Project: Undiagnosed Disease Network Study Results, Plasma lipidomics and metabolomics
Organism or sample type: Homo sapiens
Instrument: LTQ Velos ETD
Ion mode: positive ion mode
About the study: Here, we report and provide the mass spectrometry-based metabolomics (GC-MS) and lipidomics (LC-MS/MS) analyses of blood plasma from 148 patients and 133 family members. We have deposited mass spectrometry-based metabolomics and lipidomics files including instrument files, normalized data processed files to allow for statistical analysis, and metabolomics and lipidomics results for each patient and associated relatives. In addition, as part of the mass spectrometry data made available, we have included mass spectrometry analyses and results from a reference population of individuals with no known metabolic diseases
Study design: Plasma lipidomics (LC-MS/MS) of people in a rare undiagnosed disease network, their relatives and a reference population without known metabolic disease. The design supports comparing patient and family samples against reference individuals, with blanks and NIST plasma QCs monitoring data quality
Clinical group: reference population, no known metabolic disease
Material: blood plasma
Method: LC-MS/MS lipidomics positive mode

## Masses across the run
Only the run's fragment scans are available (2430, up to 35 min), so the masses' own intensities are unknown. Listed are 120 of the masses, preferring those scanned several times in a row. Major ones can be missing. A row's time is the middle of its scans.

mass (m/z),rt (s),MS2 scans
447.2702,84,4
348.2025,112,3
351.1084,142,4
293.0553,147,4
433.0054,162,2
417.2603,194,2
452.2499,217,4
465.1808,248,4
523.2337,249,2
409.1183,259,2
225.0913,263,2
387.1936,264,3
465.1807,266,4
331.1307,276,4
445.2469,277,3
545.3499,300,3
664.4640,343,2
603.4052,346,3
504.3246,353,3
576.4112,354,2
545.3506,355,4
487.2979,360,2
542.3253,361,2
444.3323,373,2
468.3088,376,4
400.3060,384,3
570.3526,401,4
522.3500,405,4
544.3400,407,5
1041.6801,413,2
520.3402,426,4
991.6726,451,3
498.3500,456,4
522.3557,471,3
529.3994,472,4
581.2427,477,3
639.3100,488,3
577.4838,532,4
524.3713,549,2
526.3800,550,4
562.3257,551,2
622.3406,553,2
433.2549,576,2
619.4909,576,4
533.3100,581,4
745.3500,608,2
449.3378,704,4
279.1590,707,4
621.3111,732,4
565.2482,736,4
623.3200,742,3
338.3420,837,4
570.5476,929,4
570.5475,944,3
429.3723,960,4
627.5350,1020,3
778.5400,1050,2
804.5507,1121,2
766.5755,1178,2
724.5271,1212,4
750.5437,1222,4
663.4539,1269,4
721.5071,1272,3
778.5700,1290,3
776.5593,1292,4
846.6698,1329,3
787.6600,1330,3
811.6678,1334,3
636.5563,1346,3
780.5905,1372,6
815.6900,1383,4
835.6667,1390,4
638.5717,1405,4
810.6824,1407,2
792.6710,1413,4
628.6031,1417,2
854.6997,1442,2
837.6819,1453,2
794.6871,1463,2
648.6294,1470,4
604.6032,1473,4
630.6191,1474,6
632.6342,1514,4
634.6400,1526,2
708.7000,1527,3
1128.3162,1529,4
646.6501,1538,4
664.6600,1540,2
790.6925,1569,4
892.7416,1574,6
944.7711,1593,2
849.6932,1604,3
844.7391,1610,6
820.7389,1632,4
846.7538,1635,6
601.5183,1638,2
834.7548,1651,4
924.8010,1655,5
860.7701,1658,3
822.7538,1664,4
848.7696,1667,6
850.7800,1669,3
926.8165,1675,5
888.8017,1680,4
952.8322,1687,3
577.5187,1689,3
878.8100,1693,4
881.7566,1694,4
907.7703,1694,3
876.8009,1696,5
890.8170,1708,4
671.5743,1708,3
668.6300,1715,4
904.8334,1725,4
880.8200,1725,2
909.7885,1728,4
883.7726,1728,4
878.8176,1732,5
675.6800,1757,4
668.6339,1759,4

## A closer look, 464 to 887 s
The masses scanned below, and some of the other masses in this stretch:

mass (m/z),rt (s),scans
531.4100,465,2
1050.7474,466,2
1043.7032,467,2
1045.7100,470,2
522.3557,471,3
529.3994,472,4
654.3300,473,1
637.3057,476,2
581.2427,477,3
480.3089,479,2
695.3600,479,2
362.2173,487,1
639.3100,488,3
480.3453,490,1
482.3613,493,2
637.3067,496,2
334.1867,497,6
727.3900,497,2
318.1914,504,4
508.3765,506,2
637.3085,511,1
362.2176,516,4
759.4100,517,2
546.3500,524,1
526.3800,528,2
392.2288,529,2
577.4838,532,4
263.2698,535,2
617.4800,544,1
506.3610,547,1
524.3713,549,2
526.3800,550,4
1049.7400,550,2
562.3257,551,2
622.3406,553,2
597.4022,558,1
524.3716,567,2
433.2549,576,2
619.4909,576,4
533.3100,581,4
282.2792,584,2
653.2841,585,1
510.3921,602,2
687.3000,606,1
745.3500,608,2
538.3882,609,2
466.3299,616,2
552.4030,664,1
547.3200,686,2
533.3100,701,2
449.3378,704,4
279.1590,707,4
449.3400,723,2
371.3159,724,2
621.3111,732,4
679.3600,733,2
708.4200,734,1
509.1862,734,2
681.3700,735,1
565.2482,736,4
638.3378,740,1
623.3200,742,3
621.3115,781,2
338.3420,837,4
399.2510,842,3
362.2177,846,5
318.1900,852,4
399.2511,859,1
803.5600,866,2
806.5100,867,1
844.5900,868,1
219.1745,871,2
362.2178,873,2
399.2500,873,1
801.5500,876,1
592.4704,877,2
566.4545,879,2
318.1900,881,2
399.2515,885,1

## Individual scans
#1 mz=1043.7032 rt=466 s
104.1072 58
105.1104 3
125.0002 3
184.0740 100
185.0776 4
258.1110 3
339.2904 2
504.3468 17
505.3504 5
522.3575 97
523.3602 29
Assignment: The ion is C52H105N2O14P2+. (p = 0.99).
Assigned peaks: 104.1072 C5H14NO+; 184.0740 C5H15NO4P+

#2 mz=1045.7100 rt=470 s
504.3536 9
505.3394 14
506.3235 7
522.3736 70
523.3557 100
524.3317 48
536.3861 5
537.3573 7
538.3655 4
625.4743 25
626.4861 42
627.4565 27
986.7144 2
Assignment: Tentative composition C52H105N2O14P2+. What was isolated is the M+2 isotope of that ion.

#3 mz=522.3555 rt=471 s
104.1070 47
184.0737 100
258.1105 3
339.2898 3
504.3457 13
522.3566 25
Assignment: [M+H]+ of LPC 18:1, C26H52NO7P (rule-based lipid annotation).
Assigned peaks: 104.1070 C5H14NO+; 184.0737 C5H15NO4P+; 504.3457 C26H51NO6P+ (H2O lost); 522.3566 C26H53NO7P+ (precursor)

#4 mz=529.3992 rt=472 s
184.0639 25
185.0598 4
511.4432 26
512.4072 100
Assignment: Tentative composition C32H53N2O4+. A better scan would help confirm this. Much of the strong signal is not assigned to this ion.

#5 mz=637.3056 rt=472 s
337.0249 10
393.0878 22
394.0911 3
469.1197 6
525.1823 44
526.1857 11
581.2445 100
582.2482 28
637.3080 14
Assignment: Tentative composition C33H51O8P2+. (p = 0.58).
Structure candidates for C33H50O8P2 [M+H]+, most likely first: CC(C)(C)c1ccc(OP2(=O)OCC3(CO2)COP(=O)(Oc2ccc(C(C)(C)C)cc2C(C)(C)C)OC3)c(C(C)(C)C)c1, p=0.47; other, p=0.53
Assigned peaks: 337.0249 C11H15O8P2+; 393.0878 C15H23O8P2+; 469.1197 C21H27O8P2+; 525.1823 C25H35O8P2+; 581.2445 C29H43O8P2+ (C4H8 lost); 637.3080 C33H51O8P2+ (precursor)

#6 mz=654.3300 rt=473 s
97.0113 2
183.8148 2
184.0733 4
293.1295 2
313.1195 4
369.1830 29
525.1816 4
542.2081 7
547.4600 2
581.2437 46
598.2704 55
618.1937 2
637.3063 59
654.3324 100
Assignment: Tentative composition C33H54NO8P2+. A better scan would help confirm this. (p = 0.56).
Assigned peaks: 184.0733 C5H15NO4P+; 313.1195 C15H22O5P+; 369.1830 C19H30O5P+; 525.1816 C25H35O8P2+; 542.2081 C25H38NO8P2+; 581.2437 C29H43O8P2+ (C4H11N lost); 598.2704 C29H46NO8P2+ (C4H8 lost); 637.3063 C33H51O8P2+ (NH3 lost); 654.3324 C33H54NO8P2+ (precursor)

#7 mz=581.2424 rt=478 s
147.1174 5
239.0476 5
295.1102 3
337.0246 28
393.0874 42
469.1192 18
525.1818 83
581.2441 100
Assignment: Mass differences fit C4H8 to 525.1818. By mass alone: 147.1174 C11H15+. Candidate ion formulas, none certain: C29H43O8P2+ 0.18. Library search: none.

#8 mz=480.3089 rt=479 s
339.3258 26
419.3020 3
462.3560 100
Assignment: Tentative composition C23H47NO7P+. Much of the strong signal is not assigned to this ion.

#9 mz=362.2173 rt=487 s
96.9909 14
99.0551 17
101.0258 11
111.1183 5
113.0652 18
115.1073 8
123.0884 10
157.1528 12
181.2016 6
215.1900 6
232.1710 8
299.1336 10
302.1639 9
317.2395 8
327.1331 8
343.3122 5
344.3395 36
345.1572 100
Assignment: The ion is C17H32NO7+. A better scan would help confirm this.

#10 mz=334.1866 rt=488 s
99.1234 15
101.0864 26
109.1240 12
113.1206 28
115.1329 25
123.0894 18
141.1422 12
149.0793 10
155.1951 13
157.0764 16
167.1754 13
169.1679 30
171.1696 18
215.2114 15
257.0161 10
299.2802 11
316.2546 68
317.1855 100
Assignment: Tentative composition C15H28NO7+. A better scan would help confirm this.

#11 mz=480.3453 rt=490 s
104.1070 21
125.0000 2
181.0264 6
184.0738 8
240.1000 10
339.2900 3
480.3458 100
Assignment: Likely formula C24H50NO6P ([M+H]+, ion C24H51NO6P+). (p = 0.96).
Assigned peaks: 104.1070 C5H14NO+; 125.0000 C2H6O4P+; 181.0264 C5H10O5P+; 184.0738 C5H15NO4P+; 240.1000 C8H19NO5P+; 339.2900 C21H39O3+; 480.3458 C24H51NO6P+ (precursor)

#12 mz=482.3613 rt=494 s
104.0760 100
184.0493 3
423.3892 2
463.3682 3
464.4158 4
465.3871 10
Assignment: The ion is C24H53NO6P+. A better scan would help confirm this. (p = 0.96)

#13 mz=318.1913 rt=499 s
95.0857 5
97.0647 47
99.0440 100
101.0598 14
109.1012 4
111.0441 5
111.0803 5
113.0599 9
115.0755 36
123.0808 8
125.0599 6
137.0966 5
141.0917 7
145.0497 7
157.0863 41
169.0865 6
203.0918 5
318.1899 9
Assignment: Likely formula C15H24O6 ([M+NH4]+, ion C15H28NO6+). (p = 0.87).
Structure candidates for C15H24O6 [M+NH4]+, most likely first: CC=COC1C(C2COC(C)(C)O2)OC2OC(C)(C)OC21, p=0.11; other, p=0.89
Assigned peaks: 95.0857 C7H11+; 97.0647 C6H9O+; 99.0440 C5H7O2+; 101.0598 C5H9O2+; 111.0441 C6H7O2+; 111.0803 C7H11O+; 113.0599 C6H9O2+; 115.0755 C6H11O2+; 123.0808 C8H11O+; 125.0599 C7H9O2+; 137.0966 C9H13O+; 141.0917 C8H13O2+; 145.0497 C6H9O4+; 157.0863 C8H13O3+; 169.0865 C9H13O3+; 203.0918 C9H15O5+; 318.1899 C15H28NO6+ (precursor)

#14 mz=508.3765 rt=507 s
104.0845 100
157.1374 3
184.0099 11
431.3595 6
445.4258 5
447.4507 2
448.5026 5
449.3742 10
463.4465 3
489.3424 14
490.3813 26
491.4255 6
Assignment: Tentative composition C26H55NO6P+.

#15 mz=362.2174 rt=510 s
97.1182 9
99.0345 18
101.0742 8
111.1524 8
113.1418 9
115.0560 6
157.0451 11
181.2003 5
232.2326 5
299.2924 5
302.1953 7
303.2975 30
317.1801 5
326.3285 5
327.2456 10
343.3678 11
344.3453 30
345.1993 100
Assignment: The ion is C17H32NO7+. A better scan would help confirm this.

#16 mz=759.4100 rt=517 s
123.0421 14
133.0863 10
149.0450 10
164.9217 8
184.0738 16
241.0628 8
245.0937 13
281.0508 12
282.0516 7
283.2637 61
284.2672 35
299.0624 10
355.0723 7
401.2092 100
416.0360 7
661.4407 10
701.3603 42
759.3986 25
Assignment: By mass alone: 149.0450 C5H9O5+, 133.0863 C6H13O3+. No formula scored well. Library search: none.

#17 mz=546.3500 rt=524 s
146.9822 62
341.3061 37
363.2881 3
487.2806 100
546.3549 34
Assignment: A weak lead: LPC 18:0, C26H54NO7P, [M+Na]+. (p = 0.56).
Assigned peaks: 146.9822 C2H5NaO4P+; 341.3061 C21H41O3+; 487.2806 C23H45NaO7P+ (C3H9N lost); 546.3549 C26H54NNaO7P+ (precursor)

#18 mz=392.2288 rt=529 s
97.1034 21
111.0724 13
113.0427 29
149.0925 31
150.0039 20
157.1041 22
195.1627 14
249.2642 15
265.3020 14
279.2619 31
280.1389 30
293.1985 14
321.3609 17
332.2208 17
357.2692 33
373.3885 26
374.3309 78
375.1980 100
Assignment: Tentative composition C18H34NO8+. A better scan would help confirm this.

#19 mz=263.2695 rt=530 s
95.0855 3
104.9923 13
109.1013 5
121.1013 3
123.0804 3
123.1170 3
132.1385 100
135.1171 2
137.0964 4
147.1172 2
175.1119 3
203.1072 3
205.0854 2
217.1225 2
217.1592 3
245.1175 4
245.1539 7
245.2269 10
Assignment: Tentative composition C14H35N2O2+. (p = 0.74).
Assigned peaks: 109.1013 C8H13+; 132.1385 C7H18NO+

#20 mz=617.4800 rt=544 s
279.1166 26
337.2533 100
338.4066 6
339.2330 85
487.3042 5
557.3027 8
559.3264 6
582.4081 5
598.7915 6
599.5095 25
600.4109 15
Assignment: Candidate ion formulas, none certain: C38H65O6+ 0.11. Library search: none.

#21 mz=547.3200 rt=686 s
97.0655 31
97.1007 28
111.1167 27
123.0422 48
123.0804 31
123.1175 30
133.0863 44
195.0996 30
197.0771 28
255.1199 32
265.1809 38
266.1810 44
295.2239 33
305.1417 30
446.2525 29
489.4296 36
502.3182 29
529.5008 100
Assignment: By mass alone: 133.0863 C6H13O3+, 123.1175 C9H15+, 123.0804 C8H11O+, 111.1167 C8H15+, 97.1007 C7H13+, 97.0655 C6H9O+. Often a marker: 133.0863 (polyethylene glycol unit); isomers are possible. No formula scored well. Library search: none.

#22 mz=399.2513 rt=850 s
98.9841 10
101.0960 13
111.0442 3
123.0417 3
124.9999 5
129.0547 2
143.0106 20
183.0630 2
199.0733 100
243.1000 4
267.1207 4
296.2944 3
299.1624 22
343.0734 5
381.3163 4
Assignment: C18H39O7P, [M+H]+: Tri(butoxyethyl)phosphate or an isomer (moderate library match). CCCCOCCOP(=O)(OCCOCCCC)OCCOCCCC.
Assigned peaks: 98.9841 H4O4P+; 101.0960 C6H13O+; 124.9999 C2H6O4P+; 143.0106 C2H8O5P+; 199.0733 C6H16O5P+; 243.1000 C8H20O6P+; 299.1624 C12H28O6P+

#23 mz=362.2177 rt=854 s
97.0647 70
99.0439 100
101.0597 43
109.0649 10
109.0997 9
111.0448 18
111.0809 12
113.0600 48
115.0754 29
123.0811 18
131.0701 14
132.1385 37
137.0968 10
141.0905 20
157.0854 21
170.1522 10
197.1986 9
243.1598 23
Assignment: The ion is C17H32NO7+. (p = 0.97).
Assigned peaks: 97.0647 C6H9O+; 99.0439 C5H7O2+; 101.0597 C5H9O2+; 109.0649 C7H9O+; 111.0448 C6H7O2+; 111.0809 C7H11O+; 113.0600 C6H9O2+; 115.0754 C6H11O2+; 123.0811 C8H11O+; 131.0701 C6H11O3+; 137.0968 C9H13O+; 141.0905 C8H13O2+; 157.0854 C8H13O3+; 243.1598 C13H23O4+

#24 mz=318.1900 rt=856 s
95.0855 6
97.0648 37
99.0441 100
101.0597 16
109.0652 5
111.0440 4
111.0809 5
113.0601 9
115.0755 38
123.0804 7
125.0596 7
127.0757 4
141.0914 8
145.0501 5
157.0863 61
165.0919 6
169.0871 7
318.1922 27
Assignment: Likely formula C15H24O6 ([M+NH4]+, ion C15H28NO6+). (p = 0.93).
Assigned peaks: 95.0855 C7H11+; 97.0648 C6H9O+; 99.0441 C5H7O2+; 101.0597 C5H9O2+; 109.0652 C7H9O+; 111.0440 C6H7O2+; 111.0809 C7H11O+; 113.0601 C6H9O2+; 115.0755 C6H11O2+; 123.0804 C8H11O+; 125.0596 C7H9O2+; 127.0757 C7H11O2+; 141.0914 C8H13O2+; 145.0501 C6H9O4+; 157.0863 C8H13O3+; 165.0919 C10H13O2+; 169.0871 C9H13O3+; 318.1922 C15H28NO6+ (precursor)

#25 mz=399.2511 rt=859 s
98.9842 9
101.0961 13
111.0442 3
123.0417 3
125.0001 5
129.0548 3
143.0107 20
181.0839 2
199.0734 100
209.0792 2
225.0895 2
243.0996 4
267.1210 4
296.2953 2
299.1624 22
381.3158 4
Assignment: Tentative: Tri(butoxyethyl)phosphate (C18H39O7P, [M+H]+), CCCCOCCOP(=O)(OCCOCCCC)OCCOCCCC, or a close isomer.
Assigned peaks: 98.9842 H4O4P+; 101.0961 C6H13O+; 125.0001 C2H6O4P+; 143.0107 C2H8O5P+; 199.0734 C6H16O5P+; 225.0895 C8H18O5P+; 243.0996 C8H20O6P+; 299.1624 C12H28O6P+

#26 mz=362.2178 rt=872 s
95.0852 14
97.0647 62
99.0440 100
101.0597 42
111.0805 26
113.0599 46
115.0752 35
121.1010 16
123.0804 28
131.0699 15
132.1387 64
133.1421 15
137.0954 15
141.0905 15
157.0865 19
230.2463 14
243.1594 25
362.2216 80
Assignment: The ion is C17H32NO7+. (p = 0.97).
Assigned peaks: 95.0852 C7H11+; 97.0647 C6H9O+; 99.0440 C5H7O2+; 101.0597 C5H9O2+; 111.0805 C7H11O+; 113.0599 C6H9O2+; 115.0752 C6H11O2+; 121.1010 C9H13+; 123.0804 C8H11O+; 131.0699 C6H11O3+; 137.0954 C9H13O+; 141.0905 C8H13O2+; 157.0865 C8H13O3+; 243.1594 C13H23O4+; 362.2216 C17H32NO7+ (precursor)

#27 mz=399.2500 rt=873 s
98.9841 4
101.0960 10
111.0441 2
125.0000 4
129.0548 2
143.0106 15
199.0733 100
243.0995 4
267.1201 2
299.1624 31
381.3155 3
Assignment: Tri(butoxyethyl)phosphate, C18H39O7P, [M+H]+, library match (level 2). SMILES CCCCOCCOP(=O)(OCCOCCCC)OCCOCCCC.
Assigned peaks: 98.9841 H4O4P+; 101.0960 C6H13O+ (*CCOCCCC); 125.0000 C2H6O4P+; 143.0106 C2H8O5P+; 199.0733 C6H16O5P+; 243.0995 C8H20O6P+; 299.1624 C12H28O6P+ (*OP(=O)(OCCOCCCC)OCCOCCCC)

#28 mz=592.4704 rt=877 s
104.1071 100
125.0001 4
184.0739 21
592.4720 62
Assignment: Lipid LPC O-24:1 (C32H66NO6P, [M+H]+); chains and positions are not fixed. (p = 0.94).
Assigned peaks: 104.1071 C5H14NO+; 125.0001 C2H6O4P+; 184.0739 C5H15NO4P+; 592.4720 C32H67NO6P+ (precursor)

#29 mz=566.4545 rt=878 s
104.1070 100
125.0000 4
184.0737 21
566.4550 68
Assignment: The ion is C30H65NO6P+. (p = 1.00).
Assigned peaks: 104.1070 C5H14NO+; 125.0000 C2H6O4P+; 184.0737 C5H15NO4P+; 566.4550 C30H65NO6P+ (precursor)

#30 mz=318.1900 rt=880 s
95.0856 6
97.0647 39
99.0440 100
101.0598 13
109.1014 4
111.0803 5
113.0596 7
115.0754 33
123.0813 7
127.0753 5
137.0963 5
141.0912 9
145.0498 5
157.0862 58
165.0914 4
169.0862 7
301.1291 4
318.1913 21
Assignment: Likely formula C15H24O6 ([M+NH4]+, ion C15H28NO6+). (p = 0.93).
Assigned peaks: 95.0856 C7H11+; 97.0647 C6H9O+; 99.0440 C5H7O2+; 101.0598 C5H9O2+; 109.1014 C8H13+; 111.0803 C7H11O+; 113.0596 C6H9O2+; 115.0754 C6H11O2+; 123.0813 C8H11O+; 127.0753 C7H11O2+; 137.0963 C9H13O+; 141.0912 C8H13O2+; 145.0498 C6H9O4+; 157.0862 C8H13O3+; 165.0914 C10H13O2+; 169.0862 C9H13O3+; 318.1913 C15H28NO6+ (precursor)

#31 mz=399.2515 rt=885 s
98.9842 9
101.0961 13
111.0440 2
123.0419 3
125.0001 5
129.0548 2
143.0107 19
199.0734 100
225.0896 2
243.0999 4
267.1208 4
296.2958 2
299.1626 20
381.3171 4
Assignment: C18H39O7P, [M+H]+: Tri(butoxyethyl)phosphate or an isomer (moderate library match). CCCCOCCOP(=O)(OCCOCCCC)OCCOCCCC.
Assigned peaks: 98.9842 H4O4P+; 101.0961 C6H13O+; 125.0001 C2H6O4P+; 143.0107 C2H8O5P+; 199.0734 C6H16O5P+; 225.0896 C8H18O5P+; 243.0999 C8H20O6P+; 299.1626 C12H28O6P+

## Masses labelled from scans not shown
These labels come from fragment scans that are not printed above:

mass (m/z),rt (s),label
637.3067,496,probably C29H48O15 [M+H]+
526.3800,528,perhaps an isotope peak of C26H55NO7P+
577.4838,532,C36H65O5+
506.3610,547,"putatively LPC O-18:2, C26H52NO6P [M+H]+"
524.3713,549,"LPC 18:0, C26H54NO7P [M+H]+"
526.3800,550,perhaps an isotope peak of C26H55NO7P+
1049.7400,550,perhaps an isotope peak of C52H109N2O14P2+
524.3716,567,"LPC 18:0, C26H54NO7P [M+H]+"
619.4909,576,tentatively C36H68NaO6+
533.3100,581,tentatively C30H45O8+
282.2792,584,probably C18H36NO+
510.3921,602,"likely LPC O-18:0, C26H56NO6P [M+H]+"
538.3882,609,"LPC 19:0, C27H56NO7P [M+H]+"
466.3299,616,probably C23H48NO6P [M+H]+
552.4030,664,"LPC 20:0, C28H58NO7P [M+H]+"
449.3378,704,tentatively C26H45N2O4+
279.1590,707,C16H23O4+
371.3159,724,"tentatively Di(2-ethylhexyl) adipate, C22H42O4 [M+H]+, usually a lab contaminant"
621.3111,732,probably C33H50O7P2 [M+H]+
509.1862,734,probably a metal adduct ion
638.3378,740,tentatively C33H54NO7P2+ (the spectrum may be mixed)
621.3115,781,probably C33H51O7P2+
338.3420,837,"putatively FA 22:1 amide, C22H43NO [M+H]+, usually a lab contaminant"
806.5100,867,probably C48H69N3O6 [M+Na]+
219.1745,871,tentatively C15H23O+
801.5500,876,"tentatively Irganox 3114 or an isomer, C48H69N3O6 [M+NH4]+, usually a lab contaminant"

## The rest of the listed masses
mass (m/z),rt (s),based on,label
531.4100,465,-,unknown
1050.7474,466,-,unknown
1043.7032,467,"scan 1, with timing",probably [2M+H]+ of the molecule that gives 522.3557 (LPC 18:1)
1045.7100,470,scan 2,perhaps an isotope peak of C52H105N2O14P2+
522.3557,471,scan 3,"LPC 18:1, C26H52NO7P [M+H]+"
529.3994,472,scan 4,tentatively C32H53N2O4+ (the spectrum may be mixed)
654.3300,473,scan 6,tentatively C33H54NO8P2+
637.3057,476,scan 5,tentatively C33H51O8P2+
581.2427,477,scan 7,unknown
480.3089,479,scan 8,tentatively C23H47NO7P+ (the spectrum may be mixed)
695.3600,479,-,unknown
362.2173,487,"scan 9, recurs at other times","probably C17H32NO7+ (perhaps background, or a peak's tail)"
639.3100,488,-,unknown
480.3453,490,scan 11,probably C24H50NO6P [M+H]+
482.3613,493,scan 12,probably C24H53NO6P+
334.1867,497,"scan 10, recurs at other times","tentatively C15H28NO7+ (perhaps background, or a peak's tail)"
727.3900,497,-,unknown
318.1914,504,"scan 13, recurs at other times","probably C15H24O6 [M+NH4]+ (perhaps background, or a peak's tail)"
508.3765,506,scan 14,tentatively C26H55NO6P+
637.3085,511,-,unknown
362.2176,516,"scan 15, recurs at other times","probably C17H32NO7+ (perhaps background, or a peak's tail)"
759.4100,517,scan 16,unknown
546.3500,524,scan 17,"tentatively LPC 18:0, C26H54NO7P [M+Na]+"
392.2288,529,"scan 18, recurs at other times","tentatively C18H34NO8+ (perhaps background, or a peak's tail)"
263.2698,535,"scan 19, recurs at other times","tentatively C14H35N2O2+ (perhaps background, or a peak's tail)"
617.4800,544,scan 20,unknown
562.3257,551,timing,probably [M+K]+ of the molecule that gives 524.3713 (LPC 18:0)
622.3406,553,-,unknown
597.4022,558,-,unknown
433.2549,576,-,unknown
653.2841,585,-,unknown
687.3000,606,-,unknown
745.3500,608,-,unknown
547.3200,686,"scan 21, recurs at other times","unknown (perhaps background, or a peak's tail)"
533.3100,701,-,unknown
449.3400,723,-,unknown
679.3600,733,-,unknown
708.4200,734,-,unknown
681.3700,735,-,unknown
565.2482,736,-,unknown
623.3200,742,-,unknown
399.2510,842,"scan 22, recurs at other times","tentatively Tri(butoxyethyl)phosphate or an isomer, C18H39O7P [M+H]+, usually a lab contaminant (perhaps background, or a peak's tail)"
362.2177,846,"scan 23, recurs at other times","C17H32NO7+ (perhaps background, or a peak's tail)"
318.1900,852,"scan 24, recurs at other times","probably C15H24O6 [M+NH4]+ (perhaps background, or a peak's tail)"
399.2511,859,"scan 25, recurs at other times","tentatively Tri(butoxyethyl)phosphate or an isomer, C18H39O7P [M+H]+, usually a lab contaminant (perhaps background, or a peak's tail)"
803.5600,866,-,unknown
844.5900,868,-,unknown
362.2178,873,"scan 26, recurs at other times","C17H32NO7+ (perhaps background, or a peak's tail)"
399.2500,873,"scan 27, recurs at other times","putatively Tri(butoxyethyl)phosphate, C18H39O7P [M+H]+, usually a lab contaminant (perhaps background, or a peak's tail)"
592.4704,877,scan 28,"LPC O-24:1, C32H66NO6P [M+H]+"
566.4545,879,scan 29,C30H65NO6P+
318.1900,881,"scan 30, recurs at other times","probably C15H24O6 [M+NH4]+ (perhaps background, or a peak's tail)"
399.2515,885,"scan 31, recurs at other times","tentatively Tri(butoxyethyl)phosphate or an isomer, C18H39O7P [M+H]+, usually a lab contaminant (perhaps background, or a peak's tail)"

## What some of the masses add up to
- At 471 s, 2 masses probably come from one molecule, LPC 18:1 (C26H52NO7P): 522.3557 [M+H]+ and 1043.7032 [2M+H]+.
- At 549 s, 2 masses probably come from one molecule, LPC 18:0 (C26H54NO7P): 524.3713 [M+H]+ and 562.3257 [M+K]+.